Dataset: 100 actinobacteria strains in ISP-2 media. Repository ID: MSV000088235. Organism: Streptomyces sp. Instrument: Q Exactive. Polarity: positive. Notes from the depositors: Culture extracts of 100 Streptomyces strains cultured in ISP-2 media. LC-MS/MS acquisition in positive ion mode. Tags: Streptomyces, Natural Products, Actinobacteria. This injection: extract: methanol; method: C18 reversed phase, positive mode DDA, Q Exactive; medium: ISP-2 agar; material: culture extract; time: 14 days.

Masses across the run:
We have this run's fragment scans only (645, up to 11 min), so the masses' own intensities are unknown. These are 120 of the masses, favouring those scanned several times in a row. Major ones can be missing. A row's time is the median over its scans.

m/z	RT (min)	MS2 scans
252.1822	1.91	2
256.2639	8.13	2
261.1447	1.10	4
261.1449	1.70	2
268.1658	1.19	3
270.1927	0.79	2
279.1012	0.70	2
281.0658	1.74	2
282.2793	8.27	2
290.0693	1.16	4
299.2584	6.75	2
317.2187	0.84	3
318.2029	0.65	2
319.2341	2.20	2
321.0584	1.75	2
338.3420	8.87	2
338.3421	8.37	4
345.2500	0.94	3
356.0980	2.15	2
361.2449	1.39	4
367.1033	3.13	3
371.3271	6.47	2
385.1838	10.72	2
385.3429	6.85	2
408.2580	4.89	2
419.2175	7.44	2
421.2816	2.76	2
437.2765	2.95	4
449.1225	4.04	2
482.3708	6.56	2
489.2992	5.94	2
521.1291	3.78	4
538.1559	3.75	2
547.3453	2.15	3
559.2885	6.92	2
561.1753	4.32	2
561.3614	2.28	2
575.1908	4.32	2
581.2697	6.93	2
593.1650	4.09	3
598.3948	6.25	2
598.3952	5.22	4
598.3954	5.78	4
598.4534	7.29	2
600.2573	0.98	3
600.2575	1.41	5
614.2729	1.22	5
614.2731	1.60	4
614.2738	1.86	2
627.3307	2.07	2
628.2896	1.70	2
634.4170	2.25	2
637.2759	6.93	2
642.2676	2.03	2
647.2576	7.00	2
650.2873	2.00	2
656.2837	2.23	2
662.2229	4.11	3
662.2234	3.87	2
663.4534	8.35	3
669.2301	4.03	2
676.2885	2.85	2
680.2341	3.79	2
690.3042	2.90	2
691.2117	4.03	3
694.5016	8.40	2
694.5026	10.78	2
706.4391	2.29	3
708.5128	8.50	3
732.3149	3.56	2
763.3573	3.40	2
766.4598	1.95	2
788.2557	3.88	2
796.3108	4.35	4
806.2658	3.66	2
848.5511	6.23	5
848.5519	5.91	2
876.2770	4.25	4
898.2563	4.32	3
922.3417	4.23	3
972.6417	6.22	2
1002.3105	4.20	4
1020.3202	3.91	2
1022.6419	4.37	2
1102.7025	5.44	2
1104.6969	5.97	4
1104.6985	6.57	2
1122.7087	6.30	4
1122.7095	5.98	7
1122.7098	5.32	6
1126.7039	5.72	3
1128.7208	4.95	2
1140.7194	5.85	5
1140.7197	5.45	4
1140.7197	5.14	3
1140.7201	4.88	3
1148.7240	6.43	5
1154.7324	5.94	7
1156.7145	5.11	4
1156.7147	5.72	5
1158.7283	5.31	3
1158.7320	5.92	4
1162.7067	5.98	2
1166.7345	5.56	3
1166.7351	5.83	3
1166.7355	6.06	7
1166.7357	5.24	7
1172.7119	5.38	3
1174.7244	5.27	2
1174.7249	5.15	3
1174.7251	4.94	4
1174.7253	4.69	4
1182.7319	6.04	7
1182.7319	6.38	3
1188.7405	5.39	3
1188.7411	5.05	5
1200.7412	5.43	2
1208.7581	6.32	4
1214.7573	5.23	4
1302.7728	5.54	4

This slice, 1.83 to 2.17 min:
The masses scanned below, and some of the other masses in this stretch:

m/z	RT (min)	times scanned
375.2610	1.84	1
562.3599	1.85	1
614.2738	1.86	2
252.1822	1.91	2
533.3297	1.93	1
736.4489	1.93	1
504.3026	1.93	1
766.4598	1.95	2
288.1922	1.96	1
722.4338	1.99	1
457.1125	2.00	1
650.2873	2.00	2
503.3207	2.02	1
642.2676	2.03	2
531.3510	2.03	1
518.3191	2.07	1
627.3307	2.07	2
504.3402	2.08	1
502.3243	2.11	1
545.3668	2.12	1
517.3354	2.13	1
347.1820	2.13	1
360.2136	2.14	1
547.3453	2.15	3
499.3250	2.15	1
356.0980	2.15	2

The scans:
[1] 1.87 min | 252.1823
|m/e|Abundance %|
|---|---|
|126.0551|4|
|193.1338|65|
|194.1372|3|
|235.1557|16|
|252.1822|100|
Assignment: Likely formula C12H21N5O ([M+H]+, ion C12H22N5O+). (p = 0.98).
Possible structures for C12H21N5O [M+H]+ (probability): Arglecin, CC(C)Cc1ncc(CCCNC(=N)N)[nH]c1=O: 21%; CC(C)C1C(=O)C(CCCNC(=N)N)=NC=C1N: 8%; C=C1NC(CCCN=C(N)N)C(=O)N2CCCC12 (in silico): 3%; something else: 68%
Fragment ions: 193.1338 C11H17N2O+ (loss of CH5N3); 235.1557 C12H19N4O+ (loss of NH3); 252.1822 C12H22N5O+ (precursor)

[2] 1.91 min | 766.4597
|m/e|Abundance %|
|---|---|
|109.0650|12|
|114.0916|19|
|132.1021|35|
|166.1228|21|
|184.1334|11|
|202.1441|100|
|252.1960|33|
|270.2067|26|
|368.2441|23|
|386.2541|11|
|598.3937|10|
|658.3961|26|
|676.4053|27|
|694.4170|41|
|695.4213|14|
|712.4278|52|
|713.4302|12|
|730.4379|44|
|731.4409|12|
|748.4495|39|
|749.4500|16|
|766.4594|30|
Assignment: Mass differences fit H2O to 748.4495, 2 H2O to 730.4379, 3 H2O to 712.4278. Fragments with one fitting formula: 166.1228 C10H16NO+, 132.1021 C6H14NO2+, 114.0916 C6H12NO+, 109.0650 C7H9O+.

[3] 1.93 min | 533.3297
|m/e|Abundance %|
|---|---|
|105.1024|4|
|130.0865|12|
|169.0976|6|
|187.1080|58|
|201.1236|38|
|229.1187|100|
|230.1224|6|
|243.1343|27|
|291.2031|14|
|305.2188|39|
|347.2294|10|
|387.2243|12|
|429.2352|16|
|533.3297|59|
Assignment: Likely formula C23H44N6O8 ([M+H]+, ion C23H45N6O8+). (p = 1.00). Class: Fatty Acyls.
Fragment ions: 105.1024 C4H13N2O+; 130.0865 C6H12NO2+; 169.0976 C8H13N2O2+; 187.1080 C8H15N2O3+; 201.1236 C9H17N2O3+; 291.2031 C12H27N4O4+; 305.2188 C13H29N4O4+; 347.2294 C15H31N4O5+; 387.2243 C17H31N4O6+; 429.2352 C19H33N4O7+; 533.3297 C23H45N6O8+ (precursor)

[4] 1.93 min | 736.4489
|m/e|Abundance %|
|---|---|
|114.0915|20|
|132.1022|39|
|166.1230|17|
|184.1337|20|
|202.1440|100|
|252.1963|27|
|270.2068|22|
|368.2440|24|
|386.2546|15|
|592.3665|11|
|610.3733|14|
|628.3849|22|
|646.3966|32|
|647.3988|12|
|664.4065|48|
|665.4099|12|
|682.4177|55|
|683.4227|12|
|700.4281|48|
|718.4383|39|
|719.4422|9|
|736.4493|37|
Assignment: Formula candidates: C36H66NO14+ 0.75. Top candidate: [M+H]+ of C36H65NO14. Under C36H66NO14+: assigned ions: 718.4383 C36H64NO13+, 700.4281 C36H62NO12+, 682.4177 C36H60NO11+, 664.4065 C36H58NO10+, 646.3966 C36H56NO9+, 592.3665 C29H54NO11+, 386.2546 C20H36NO6+, 368.2440 C20H34NO5+, 270.2068 C15H28NO3+, 252.1963 C15H26NO2+, 202.1440 C10H20NO3+, 184.1337 C10H18NO2+, 166.1230 C10H16NO+, 132.1022 C6H14NO2+, 114.0915 C6H12NO+. Mass differences fit H2O to 718.4383, 2 H2O to 700.4281, 3 H2O to 682.4177.

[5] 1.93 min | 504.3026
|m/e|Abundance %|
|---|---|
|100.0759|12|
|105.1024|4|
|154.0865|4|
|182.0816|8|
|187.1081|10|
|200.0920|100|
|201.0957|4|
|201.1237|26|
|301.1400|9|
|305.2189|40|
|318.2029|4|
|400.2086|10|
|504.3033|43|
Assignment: Likely formula C22H41N5O8 ([M+H]+, ion C22H42N5O8+). A better scan would help confirm this. (p = 0.70).
Fragment ions: 100.0759 C5H10NO+; 105.1024 C4H13N2O+; 154.0865 C8H12NO2+; 182.0816 C9H12NO3+; 187.1081 C8H15N2O3+; 201.1237 C9H17N2O3+; 301.1400 C13H21N2O6+; 305.2189 C13H29N4O4+; 318.2029 C14H28N3O5+; 400.2086 C18H30N3O7+; 504.3033 C22H42N5O8+ (precursor)

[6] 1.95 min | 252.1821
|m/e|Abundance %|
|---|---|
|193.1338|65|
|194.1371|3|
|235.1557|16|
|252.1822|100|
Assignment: Likely formula C12H21N5O ([M+H]+, ion C12H22N5O+). (p = 0.98).
Possible structures for C12H21N5O [M+H]+ (probability): Arglecin, CC(C)Cc1ncc(CCCNC(=N)N)[nH]c1=O: 21%; CC(C)C1C(=O)C(CCCNC(=N)N)=NC=C1N: 8%; C=C1NC(CCCN=C(N)N)C(=O)N2CCCC12 (in silico): 3%; something else: 68%
Fragment ions: 193.1338 C11H17N2O+ (loss of CH5N3); 235.1557 C12H19N4O+ (loss of NH3); 252.1822 C12H22N5O+ (precursor)

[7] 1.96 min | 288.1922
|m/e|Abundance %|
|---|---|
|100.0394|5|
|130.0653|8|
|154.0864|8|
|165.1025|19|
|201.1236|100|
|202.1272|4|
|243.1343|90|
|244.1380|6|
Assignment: Likely formula C13H25N3O4 ([M+H]+, ion C13H26N3O4+). A better scan would help confirm this. (p = 0.84).
Possible structures for C13H25N3O4 [M+H]+ (probability): Val-Gly-Ile, CCC(C)C(NC(=O)CNC(=O)C(N)C(C)C)C(=O)O: 13%; Val-Gly-Leu, CC(C)CC(NC(=O)CNC(=O)C(N)C(C)C)C(=O)O: 4%; something else: 83%
Fragment ions: 100.0394 C4H6NO2+; 130.0653 C9H8N+; 154.0864 C8H12NO2+; 201.1236 C9H17N2O3+ (loss of C4H9NO); 243.1343 C11H19N2O4+ (loss of C2H7N)

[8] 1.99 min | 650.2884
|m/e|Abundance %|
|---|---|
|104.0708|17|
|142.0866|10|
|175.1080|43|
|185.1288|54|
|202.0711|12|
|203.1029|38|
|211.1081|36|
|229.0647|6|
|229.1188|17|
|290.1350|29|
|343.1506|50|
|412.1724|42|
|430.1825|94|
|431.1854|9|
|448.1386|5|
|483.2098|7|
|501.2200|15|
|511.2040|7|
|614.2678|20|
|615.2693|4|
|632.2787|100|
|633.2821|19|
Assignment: Formula candidates: C35H41FN3O8+ 0.88. Top candidate: [M+H]+ of C35H40FN3O8. Under C35H41FN3O8+: peaks explained: 632.2787 C35H39FN3O7+, 614.2678 C35H37FN3O6+, 483.2098 C30H28FN2O3+, 430.1825 C27H25FNO3+, 203.1029 C8H15N2O4+, 185.1288 C9H17N2O2+, 175.1080 C7H15N2O3+, 142.0866 C7H12NO2+, 104.0708 C4H10NO2+. Mass differences fit H2O to 632.2787, 2 H2O to 614.2678.

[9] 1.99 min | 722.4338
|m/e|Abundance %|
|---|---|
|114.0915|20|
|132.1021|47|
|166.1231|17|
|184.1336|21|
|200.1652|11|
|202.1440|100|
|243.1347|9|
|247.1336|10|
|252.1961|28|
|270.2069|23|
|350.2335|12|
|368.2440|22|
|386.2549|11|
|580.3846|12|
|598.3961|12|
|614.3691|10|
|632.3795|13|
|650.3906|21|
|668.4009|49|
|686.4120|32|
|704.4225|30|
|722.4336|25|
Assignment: Formula candidates: C35H64NO14+ 0.65. Under C35H64NO14+: fragment formulas: 704.4225 C35H62NO13+, 686.4120 C35H60NO12+, 668.4009 C35H58NO11+, 650.3906 C35H56NO10+, 632.3795 C35H54NO9+, 598.3961 C32H56NO9+, 580.3846 C32H54NO8+, 386.2549 C20H36NO6+, 368.2440 C20H34NO5+, 350.2335 C20H32NO4+, 270.2069 C15H28NO3+, 252.1961 C15H26NO2+, 247.1336 C15H19O3+, 202.1440 C10H20NO3+, 200.1652 C11H22NO2+, 184.1336 C10H18NO2+, 166.1231 C10H16NO+, 132.1021 C6H14NO2+, 114.0915 C6H12NO+. Mass differences fit H2O to 704.4225, 2 H2O to 686.4120, 3 H2O to 668.4009.

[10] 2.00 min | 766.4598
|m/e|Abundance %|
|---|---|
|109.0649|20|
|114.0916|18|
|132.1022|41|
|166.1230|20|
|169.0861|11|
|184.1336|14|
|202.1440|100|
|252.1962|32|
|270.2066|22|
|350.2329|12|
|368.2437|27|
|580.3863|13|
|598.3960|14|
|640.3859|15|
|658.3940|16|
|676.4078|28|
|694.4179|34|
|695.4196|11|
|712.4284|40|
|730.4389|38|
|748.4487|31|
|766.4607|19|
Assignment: Mass differences fit H2O to 748.4487, 2 H2O to 730.4389, 3 H2O to 712.4284. Fragments with one fitting formula: 166.1230 C10H16NO+, 132.1022 C6H14NO2+, 114.0916 C6H12NO+, 109.0649 C7H9O+.

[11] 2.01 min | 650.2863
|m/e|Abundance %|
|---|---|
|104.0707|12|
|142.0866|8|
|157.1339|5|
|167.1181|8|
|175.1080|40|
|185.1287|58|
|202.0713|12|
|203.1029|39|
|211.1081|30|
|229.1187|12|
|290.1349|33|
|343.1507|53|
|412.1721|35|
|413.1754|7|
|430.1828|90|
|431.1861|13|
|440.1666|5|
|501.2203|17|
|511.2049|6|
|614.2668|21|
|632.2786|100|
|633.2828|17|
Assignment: Formula C35H40FN3O8 ([M+H]+), rings plus double bonds: 17. No structure assigned.
Fragment ions: 104.0707 C4H10NO2+; 142.0866 C7H12NO2+; 157.1339 C8H17N2O+; 175.1080 C7H15N2O3+; 185.1287 C9H17N2O2+; 203.1029 C8H15N2O4+; 430.1828 C27H25FNO3+; 440.1666 C28H23FNO3+; 501.2203 C30H30FN2O4+; 511.2049 C27H31N2O8+; 614.2668 C35H37FN3O6+ (loss of 2 H2O); 632.2786 C35H39FN3O7+ (loss of H2O)

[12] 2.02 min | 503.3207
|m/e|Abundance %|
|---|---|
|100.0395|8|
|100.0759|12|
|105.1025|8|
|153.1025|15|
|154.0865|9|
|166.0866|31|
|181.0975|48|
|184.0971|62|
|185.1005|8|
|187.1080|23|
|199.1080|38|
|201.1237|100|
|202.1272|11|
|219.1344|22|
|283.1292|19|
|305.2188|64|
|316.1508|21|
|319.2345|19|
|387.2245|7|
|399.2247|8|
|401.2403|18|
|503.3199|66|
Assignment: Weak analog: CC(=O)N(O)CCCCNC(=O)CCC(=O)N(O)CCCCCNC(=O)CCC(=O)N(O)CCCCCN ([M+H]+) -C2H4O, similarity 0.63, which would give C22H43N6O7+. Fragments with one fitting formula: 154.0865 C8H12NO2+, 153.1025 C8H13N2O+, 105.1025 C4H13N2O+, 100.0759 C5H10NO+, 100.0395 C4H6NO2+.

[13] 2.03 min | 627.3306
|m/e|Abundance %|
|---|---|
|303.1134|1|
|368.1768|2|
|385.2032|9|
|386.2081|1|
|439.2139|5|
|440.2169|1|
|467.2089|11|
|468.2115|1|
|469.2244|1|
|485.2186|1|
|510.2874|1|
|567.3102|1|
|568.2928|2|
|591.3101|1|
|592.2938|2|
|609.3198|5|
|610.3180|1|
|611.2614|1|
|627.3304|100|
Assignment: Formula candidates: C31H51N2O9S+ 0.24. Mass differences fit H2O to 609.3198, H2O + NH3 to 592.2938.

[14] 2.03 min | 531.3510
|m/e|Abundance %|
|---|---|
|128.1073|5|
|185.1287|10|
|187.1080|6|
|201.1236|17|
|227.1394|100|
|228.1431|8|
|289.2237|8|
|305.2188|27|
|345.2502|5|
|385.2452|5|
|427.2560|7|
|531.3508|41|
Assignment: Likely formula C24H46N6O7 ([M+H]+, ion C24H47N6O7+). (p = 0.96). Class: Fatty Acyls.
Possible structures for C24H46N6O7 [M+H]+ (probability): CC(=O)NCCCCCNC(=O)CCC(=O)N(O)CCCCCNC(=O)CCC(=O)N(O)CCCCN (in silico): 7%; CC(=O)N(O)CCCCCNC(=O)CCC(=O)N(O)CCCCCNC(=O)CCC(=O)NCCCCN (in silico): 5%; something else: 88%
Fragment ions: 128.1073 C7H14NO+; 185.1287 C9H17N2O2+; 187.1080 C8H15N2O3+; 201.1236 C9H17N2O3+; 227.1394 C11H19N2O3+; 289.2237 C13H29N4O3+; 305.2188 C13H29N4O4+; 345.2502 C16H33N4O4+; 385.2452 C18H33N4O5+; 427.2560 C20H35N4O6+; 531.3508 C24H47N6O7+ (precursor)

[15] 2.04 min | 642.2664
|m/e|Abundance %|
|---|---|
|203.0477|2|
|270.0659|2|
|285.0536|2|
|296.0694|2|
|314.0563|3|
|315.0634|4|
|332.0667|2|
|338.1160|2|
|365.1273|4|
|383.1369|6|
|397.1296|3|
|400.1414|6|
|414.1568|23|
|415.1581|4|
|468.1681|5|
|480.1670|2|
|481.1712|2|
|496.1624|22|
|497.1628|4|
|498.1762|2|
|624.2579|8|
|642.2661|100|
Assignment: Formula candidates: C32H40N3O11+ 0.20. Mass differences fit H2O to 624.2579.

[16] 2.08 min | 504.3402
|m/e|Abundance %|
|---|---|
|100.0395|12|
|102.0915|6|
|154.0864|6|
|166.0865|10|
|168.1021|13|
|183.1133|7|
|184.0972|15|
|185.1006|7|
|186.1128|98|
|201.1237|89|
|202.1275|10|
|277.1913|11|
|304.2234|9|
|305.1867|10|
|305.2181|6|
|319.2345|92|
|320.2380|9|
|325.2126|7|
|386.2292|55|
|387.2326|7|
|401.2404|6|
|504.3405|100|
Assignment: Likely formula C23H45N5O7 ([M+H]+, ion C23H46N5O7+). (p = 0.99).
Possible structures for C23H45N5O7 [M+H]+ (probability): NCCCCCN(O)C(=O)CCC(=O)NCCCCCN(O)C(=O)CCC(=O)NCCCCCO (in silico): 16%; something else: 84%
Fragment ions: 100.0395 C4H6NO2+; 102.0915 C5H12NO+; 154.0864 C8H12NO2+; 166.0865 C9H12NO2+; 168.1021 C9H14NO2+; 183.1133 C9H15N2O2+; 184.0972 C9H14NO3+; 186.1128 C9H16NO3+; 201.1237 C9H17N2O3+; 277.1913 C16H25N2O2+; 304.2234 C14H30N3O4+; 305.2181 C13H29N4O4+; 319.2345 C14H31N4O4+; 325.2126 C17H29N2O4+; 386.2292 C18H32N3O6+; 401.2404 C18H33N4O6+; 504.3405 C23H46N5O7+ (precursor)

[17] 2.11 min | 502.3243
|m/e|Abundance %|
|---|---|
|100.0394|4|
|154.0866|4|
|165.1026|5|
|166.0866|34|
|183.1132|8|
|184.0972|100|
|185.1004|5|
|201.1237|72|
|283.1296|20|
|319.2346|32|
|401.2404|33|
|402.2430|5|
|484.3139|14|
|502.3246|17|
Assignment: [M+H]+ of C23H43N5O7, probably NCCCCCN(O)C(=O)CCC(=O)NCCCCCN(O)C(=O)CCC(=O)NCCCCC=O. (p = 0.71). Class: Fatty Acyls.
Possible structures for C23H43N5O7 [M+H]+ (probability): NCCCCCN(O)C(=O)CCC(=O)NCCCCCN(O)C(=O)CCC(=O)NCCCCC=O: 71%; something else: 29%
Fragment ions: 100.0394 C4H6NO2+; 154.0866 C8H12NO2+; 165.1026 C9H13N2O+; 166.0866 C9H12NO2+; 183.1132 C9H15N2O2+; 184.0972 C9H14NO3+ from *C(=O)CCC(=O)NCCCCC=O; 201.1237 C9H17N2O3+ from *C(=O)CCC(=O)N(O)CCCCCN; 283.1296 C13H19N2O5+; 319.2346 C14H31N4O4+ from *N(O)CCCCCNC(=O)CCC(=O)N(O)CCCCCN; 401.2404 C18H33N4O6+ from *C(=O)CCC(=O)N(O)CCCCCNC(=O)CCC(=O)N(O)CCCCCN; 484.3139 C23H42N5O6+ (loss of H2O); 502.3246 C23H44N5O7+ (precursor)

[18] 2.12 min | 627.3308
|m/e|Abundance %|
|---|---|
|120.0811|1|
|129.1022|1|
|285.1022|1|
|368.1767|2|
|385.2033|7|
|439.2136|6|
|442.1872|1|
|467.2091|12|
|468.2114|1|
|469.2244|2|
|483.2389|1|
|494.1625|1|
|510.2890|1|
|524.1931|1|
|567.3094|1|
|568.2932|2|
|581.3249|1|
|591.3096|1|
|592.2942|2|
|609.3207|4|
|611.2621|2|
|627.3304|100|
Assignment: Formula candidates: C31H51N2O9S+ 0.35. Mass differences fit H2O to 609.3207, H2O + NH3 to 592.2942, C2H4O2 to 567.3094. Fragments with one fitting formula: 120.0811 C8H10N+.

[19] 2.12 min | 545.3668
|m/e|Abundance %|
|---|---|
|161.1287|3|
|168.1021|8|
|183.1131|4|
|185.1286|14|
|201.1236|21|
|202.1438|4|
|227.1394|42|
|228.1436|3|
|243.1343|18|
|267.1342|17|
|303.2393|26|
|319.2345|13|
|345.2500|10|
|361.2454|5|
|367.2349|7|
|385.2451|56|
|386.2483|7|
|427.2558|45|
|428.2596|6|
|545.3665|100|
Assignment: Tentatively CC(=O)N(O)CCCCCNC(=O)CCC(=O)NCCCCCNC(=O)CCC(=O)N(O)CCCCCN or a related isomer (C25H48N6O7, [M+H]+). (p = 0.52). Class: Fatty Acyls.
Possible structures for C25H48N6O7 [M+H]+ (probability): CC(=O)N(O)CCCCCNC(=O)CCC(=O)NCCCCCNC(=O)CCC(=O)N(O)CCCCCN: 28%; CC(=O)N(O)CCCCCNC(=O)CCC(=O)N(O)CCCCCNC(=O)CCC(=O)NCCCCCN: 12%; something else: 60%
Fragment ions: 161.1287 C7H17N2O2+; 168.1021 C9H14NO2+; 183.1131 C9H15N2O2+; 185.1286 C9H17N2O2+; 201.1236 C9H17N2O3+; 202.1438 C10H20NO3+; 227.1394 C11H19N2O3+; 303.2393 C14H31N4O3+; 319.2345 C14H31N4O4+; 345.2500 C16H33N4O4+; 361.2454 C16H33N4O5+; 367.2349 C18H31N4O4+; 385.2451 C18H33N4O5+; 427.2558 C20H35N4O6+; 545.3665 C25H49N6O7+ (precursor)

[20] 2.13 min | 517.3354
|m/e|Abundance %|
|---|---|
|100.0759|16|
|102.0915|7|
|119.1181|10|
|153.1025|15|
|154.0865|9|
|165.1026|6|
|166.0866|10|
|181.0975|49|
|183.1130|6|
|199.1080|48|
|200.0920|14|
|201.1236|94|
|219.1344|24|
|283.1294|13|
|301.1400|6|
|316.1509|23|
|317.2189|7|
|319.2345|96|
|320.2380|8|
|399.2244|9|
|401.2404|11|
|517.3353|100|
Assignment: Tentatively abloxime / IC202C, NCCCCCN(O)C(=O)CCC(=O)NCCCCCN(O)C(=O)CCC(=O)NCCCCC=NO or a related isomer (C23H44N6O7, [M+H]+). (p = 0.56).
Fragment ions: 100.0759 C5H10NO+; 102.0915 C5H12NO+; 119.1181 C5H15N2O+; 153.1025 C8H13N2O+; 154.0865 C8H12NO2+; 165.1026 C9H13N2O+; 166.0866 C9H12NO2+; 181.0975 C9H13N2O2+; 183.1130 C9H15N2O2+; 199.1080 C9H15N2O3+; 201.1236 C9H17N2O3+; 301.1400 C13H21N2O6+; 316.1509 C13H22N3O6+; 317.2189 C14H29N4O4+; 319.2345 C14H31N4O4+; 399.2244 C18H31N4O6+; 401.2404 C18H33N4O6+; 517.3353 C23H45N6O7+ (precursor)

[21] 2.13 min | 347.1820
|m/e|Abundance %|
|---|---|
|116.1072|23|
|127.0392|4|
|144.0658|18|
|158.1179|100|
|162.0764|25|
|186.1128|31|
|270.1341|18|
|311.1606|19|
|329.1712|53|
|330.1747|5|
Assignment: Likely formula C15H26N2O7 ([M+H]+, ion C15H27N2O7+). (p = 0.83).
Fragment ions: 116.1072 C6H14NO+; 127.0392 C6H7O3+; 144.0658 C6H10NO3+; 158.1179 C8H16NO2+; 162.0764 C6H12NO4+; 186.1128 C9H16NO3+; 270.1341 C13H20NO5+ (loss of C2H7NO2); 311.1606 C15H23N2O5+ (loss of 2 H2O); 329.1712 C15H25N2O6+ (loss of H2O)

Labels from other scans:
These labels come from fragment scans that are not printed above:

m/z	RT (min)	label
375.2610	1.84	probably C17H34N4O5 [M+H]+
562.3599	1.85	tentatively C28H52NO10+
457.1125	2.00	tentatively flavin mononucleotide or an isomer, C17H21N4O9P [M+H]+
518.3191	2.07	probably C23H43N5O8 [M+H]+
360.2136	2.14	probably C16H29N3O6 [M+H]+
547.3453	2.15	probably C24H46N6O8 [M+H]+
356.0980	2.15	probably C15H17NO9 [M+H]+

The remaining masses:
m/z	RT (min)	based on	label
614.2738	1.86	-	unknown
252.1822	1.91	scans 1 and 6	probably C12H21N5O [M+H]+
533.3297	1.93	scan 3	probably C23H44N6O8 [M+H]+
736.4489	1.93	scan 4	unknown
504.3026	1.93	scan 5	probably C22H41N5O8 [M+H]+
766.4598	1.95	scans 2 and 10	unknown
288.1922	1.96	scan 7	probably C13H25N3O4 [M+H]+
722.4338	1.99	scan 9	unknown
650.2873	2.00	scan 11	probably C35H40FN3O8 [M+H]+
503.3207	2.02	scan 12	unknown
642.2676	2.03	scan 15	unknown
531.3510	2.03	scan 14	probably C24H46N6O7 [M+H]+
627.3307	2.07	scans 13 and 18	unknown
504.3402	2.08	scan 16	probably C23H45N5O7 [M+H]+
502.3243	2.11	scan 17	likely NCCCCCN(O)C(=O)CCC(=O)NCCCCCN(O)C(=O)CCC(=O)NCCCCC=O, C23H43N5O7 [M+H]+
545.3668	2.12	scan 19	tentatively CC(=O)N(O)CCCCCNC(=O)CCC(=O)NCCCCCNC(=O)CCC(=O)N(O)CCCCCN or an isomer, C25H48N6O7 [M+H]+
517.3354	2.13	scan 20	tentatively abloxime / IC202C or an isomer, C23H44N6O7 [M+H]+
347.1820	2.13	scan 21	probably C15H26N2O7 [M+H]+
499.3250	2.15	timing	probably [M+H-H2O]+ of the molecule that gives 517.3354 (tentatively abloxime / IC202C or an isomer)

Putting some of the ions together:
- At 2.13 min, 2 masses probably come from one molecule, tentatively abloxime / IC202C or an isomer (C23H44N6O7): 517.3354 [M+H]+ and 499.3250 [M+H-H2O]+.